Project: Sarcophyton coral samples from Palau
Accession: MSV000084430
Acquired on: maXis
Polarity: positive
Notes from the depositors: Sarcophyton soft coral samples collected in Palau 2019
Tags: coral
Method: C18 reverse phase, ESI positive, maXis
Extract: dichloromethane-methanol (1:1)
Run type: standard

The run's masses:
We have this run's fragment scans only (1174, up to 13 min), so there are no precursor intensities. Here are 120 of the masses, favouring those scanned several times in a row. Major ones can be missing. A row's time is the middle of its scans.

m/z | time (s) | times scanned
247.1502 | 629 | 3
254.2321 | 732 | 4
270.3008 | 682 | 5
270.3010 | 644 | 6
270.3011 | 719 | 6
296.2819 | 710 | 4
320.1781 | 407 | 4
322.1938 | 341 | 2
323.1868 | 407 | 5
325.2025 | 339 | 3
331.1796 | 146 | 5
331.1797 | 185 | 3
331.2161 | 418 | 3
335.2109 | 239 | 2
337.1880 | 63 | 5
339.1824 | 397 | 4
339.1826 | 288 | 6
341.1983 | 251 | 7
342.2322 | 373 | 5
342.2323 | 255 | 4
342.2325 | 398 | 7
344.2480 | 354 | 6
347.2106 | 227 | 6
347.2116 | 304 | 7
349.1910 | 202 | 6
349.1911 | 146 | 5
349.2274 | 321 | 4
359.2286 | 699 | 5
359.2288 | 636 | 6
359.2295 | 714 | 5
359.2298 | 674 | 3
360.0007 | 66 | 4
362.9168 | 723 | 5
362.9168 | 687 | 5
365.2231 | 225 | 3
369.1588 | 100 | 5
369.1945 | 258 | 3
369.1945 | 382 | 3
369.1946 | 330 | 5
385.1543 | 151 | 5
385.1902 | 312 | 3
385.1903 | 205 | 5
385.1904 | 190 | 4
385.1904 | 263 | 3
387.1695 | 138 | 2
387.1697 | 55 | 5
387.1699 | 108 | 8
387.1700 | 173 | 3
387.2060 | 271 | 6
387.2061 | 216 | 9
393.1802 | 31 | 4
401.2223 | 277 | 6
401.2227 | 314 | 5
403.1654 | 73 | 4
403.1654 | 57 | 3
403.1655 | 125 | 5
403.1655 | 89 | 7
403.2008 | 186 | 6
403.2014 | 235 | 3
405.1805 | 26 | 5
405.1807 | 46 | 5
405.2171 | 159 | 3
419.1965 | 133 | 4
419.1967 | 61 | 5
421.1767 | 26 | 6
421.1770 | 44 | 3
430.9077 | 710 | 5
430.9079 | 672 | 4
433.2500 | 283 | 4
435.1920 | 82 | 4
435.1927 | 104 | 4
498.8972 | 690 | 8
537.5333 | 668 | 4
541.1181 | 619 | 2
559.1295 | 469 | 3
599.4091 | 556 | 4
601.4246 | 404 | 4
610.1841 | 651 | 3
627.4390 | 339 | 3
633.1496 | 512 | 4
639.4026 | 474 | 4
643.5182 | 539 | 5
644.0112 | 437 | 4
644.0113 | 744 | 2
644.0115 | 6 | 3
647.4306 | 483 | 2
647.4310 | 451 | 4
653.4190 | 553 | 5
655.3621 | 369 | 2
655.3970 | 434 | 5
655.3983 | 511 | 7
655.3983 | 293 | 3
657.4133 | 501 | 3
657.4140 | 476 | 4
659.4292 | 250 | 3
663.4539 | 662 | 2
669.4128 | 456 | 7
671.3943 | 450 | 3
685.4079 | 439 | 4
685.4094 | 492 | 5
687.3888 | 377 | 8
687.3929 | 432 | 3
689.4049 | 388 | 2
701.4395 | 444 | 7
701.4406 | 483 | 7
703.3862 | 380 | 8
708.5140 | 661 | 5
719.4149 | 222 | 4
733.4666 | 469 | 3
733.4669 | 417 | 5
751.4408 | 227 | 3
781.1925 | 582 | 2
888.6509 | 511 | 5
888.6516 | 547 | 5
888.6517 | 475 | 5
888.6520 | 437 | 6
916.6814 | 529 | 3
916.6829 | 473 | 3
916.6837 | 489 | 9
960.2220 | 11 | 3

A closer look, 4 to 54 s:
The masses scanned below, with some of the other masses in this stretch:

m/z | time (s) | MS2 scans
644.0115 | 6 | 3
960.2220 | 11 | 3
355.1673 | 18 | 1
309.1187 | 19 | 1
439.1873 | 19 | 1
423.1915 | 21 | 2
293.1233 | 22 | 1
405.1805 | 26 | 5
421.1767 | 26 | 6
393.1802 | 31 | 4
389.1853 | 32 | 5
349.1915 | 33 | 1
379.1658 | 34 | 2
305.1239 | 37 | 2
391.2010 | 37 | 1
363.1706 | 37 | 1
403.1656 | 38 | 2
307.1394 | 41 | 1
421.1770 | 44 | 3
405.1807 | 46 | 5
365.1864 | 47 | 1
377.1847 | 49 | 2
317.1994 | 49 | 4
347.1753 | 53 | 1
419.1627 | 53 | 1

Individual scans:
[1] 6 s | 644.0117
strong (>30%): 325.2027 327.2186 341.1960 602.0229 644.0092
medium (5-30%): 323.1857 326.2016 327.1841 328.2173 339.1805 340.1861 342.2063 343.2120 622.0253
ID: Likely inorganic or metal-containing ion. A better scan would help confirm this.

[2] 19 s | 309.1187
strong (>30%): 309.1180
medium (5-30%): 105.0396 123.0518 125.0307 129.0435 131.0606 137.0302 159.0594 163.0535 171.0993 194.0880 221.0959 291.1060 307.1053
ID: By mass alone: 131.0606 C8H7N2+.

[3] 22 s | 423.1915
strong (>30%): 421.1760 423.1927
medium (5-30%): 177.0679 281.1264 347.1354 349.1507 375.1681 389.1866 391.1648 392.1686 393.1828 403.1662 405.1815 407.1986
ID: Tentative composition C24H27N2O5+. A better scan would help confirm this.

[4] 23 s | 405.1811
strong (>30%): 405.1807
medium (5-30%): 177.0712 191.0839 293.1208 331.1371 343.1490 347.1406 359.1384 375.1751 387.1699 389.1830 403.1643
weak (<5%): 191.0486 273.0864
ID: Tentative composition C24H25N2O4+. A better scan would help confirm this.

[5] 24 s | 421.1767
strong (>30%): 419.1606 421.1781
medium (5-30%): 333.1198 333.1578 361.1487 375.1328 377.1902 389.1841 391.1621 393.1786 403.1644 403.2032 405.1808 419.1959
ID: Tentative composition C24H25N2O5+. A better scan would help confirm this.

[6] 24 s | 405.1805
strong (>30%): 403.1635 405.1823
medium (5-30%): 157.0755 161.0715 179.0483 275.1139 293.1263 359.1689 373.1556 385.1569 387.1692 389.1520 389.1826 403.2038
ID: Tentative composition C24H25N2O4+. A better scan would help confirm this.

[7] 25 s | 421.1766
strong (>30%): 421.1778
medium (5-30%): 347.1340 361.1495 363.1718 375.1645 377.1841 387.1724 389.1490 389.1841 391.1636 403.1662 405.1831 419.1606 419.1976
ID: Tentative composition C24H25N2O5+. A better scan would help confirm this.

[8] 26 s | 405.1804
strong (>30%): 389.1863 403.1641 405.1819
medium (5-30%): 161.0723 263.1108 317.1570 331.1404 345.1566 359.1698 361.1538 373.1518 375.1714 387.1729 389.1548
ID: Tentative composition C24H25N2O4+. A better scan would help confirm this.

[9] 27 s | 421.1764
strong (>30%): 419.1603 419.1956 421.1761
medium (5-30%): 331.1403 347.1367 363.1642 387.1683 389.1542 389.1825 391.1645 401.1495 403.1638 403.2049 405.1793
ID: Tentative composition C24H25N2O5+.

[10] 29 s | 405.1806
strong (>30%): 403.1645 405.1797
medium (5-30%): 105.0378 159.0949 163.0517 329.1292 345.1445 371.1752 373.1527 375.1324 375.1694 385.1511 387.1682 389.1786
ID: Tentative composition C24H25N2O4+. A better scan would help confirm this.

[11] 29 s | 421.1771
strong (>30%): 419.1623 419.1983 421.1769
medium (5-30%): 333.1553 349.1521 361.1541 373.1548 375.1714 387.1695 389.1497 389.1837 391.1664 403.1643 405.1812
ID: Tentative composition C24H25N2O5+.

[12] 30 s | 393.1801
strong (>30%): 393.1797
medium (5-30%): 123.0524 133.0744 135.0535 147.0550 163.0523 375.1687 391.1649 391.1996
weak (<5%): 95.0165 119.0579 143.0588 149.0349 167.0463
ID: Mass differences fit H2O to 375.1687.

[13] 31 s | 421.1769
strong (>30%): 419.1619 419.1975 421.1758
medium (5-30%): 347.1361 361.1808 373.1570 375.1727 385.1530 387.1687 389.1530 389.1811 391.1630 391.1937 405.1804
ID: Tentative composition C24H25N2O5+. A better scan would help confirm this.

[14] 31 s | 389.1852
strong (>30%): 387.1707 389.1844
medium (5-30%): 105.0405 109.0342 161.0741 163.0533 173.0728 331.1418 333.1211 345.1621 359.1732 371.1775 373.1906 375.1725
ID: Mass differences fit CH2O to 359.1732, C4H8 to 333.1211.

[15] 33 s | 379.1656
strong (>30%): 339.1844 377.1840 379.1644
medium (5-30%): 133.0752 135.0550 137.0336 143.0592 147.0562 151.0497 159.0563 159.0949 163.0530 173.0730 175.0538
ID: No annotation.

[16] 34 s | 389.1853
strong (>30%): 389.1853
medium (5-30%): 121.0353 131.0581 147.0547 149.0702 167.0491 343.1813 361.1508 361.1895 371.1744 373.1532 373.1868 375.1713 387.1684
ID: Mass differences fit H2O to 371.1744, CO to 361.1895.

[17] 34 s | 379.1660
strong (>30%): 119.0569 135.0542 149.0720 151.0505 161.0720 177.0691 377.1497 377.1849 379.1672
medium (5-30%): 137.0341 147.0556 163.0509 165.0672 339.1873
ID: By mass alone: 137.0341 C6H5N2O2+.

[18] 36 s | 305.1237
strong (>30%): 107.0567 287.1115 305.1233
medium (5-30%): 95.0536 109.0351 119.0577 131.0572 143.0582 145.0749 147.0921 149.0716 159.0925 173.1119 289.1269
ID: Mass differences fit H2O to 287.1115. By mass alone: 147.0921 C9H11N2+.

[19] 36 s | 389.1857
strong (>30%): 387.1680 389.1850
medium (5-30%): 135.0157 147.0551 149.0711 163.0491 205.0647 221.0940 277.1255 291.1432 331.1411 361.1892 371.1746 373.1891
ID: Mass differences fit H2O to 371.1746, CO to 361.1892.

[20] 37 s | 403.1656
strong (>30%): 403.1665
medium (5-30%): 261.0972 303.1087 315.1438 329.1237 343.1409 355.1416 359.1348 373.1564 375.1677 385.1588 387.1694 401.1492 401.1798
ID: Tentative composition C24H23N2O4+.

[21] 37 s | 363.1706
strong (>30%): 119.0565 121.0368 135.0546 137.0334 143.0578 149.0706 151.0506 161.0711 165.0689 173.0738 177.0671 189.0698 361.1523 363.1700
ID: Tentative composition C22H23N2O3+. This ion alone may not settle the call.

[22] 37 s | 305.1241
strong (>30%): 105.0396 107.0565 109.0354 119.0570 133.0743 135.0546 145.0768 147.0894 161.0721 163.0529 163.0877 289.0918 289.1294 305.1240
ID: Unassigned.

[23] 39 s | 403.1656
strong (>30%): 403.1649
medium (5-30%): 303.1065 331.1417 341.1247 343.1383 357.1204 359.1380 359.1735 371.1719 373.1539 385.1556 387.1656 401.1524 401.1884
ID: Tentative composition C24H23N2O4+. This ion alone may not settle the call.

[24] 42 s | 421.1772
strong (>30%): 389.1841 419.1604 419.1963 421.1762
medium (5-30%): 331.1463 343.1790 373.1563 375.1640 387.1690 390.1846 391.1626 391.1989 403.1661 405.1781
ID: Tentative composition C24H25N2O5+. A better scan would help confirm this.

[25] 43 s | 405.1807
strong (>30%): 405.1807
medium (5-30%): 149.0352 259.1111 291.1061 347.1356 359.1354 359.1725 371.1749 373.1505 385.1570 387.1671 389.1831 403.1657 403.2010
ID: Tentative composition C24H25N2O4+. A better scan would help confirm this.

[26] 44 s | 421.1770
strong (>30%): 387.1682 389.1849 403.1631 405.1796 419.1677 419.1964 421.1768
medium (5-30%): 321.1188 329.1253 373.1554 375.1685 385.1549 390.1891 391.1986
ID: Tentative composition C24H25N2O5+. A better scan would help confirm this.

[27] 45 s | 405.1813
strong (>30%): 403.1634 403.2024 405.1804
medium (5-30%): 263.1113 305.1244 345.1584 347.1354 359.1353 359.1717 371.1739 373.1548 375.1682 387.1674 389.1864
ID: Tentative composition C24H25N2O4+. A better scan would help confirm this.

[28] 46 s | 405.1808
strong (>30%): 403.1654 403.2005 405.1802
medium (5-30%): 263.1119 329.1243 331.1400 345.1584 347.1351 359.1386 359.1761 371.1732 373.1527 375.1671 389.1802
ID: Tentative composition C24H25N2O4+. A better scan would help confirm this.

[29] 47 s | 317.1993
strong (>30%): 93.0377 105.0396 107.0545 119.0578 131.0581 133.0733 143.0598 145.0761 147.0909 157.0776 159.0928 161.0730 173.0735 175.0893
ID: By mass alone: 145.0761 C9H9N2+, 143.0598 C9H7N2+.

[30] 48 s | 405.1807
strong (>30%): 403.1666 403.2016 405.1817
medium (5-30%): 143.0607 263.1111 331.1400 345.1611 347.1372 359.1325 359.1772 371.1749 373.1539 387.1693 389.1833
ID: Tentative composition C24H25N2O4+. A better scan would help confirm this.

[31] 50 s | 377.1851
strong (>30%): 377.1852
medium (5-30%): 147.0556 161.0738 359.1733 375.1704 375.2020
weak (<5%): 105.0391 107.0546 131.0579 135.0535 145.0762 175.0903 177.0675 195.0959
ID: Mass differences fit H2O to 359.1733. By mass alone: 145.0762 C9H9N2+.

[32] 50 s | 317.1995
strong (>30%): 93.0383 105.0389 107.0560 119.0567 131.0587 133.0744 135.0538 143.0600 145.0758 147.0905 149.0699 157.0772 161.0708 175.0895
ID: By mass alone: 145.0758 C9H9N2+, 143.0600 C9H7N2+.

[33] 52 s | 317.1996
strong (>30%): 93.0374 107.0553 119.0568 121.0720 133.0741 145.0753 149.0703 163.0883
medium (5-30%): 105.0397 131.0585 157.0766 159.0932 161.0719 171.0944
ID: By mass alone: 157.0766 C10H9N2+.

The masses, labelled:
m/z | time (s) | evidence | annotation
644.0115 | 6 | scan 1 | probably an inorganic or metal-containing ion
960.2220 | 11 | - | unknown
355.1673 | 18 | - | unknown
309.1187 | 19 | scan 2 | unknown
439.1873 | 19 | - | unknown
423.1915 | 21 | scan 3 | tentatively C24H27N2O5+
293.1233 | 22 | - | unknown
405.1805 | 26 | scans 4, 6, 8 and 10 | tentatively C24H25N2O4+
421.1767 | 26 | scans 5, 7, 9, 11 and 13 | tentatively C24H25N2O5+
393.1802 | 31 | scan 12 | unknown
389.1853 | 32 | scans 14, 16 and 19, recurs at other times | unknown (perhaps background, or a peak's tail)
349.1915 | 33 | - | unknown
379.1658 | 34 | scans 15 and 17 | unknown
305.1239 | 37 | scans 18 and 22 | unknown
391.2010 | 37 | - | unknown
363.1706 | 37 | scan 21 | tentatively C22H23N2O3+
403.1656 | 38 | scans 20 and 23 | tentatively C24H23N2O4+
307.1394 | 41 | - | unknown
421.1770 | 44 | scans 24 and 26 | tentatively C24H25N2O5+
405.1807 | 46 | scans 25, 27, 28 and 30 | tentatively C24H25N2O4+
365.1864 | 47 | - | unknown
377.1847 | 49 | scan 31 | unknown
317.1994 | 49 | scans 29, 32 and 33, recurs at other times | unknown (perhaps background, or a peak's tail)
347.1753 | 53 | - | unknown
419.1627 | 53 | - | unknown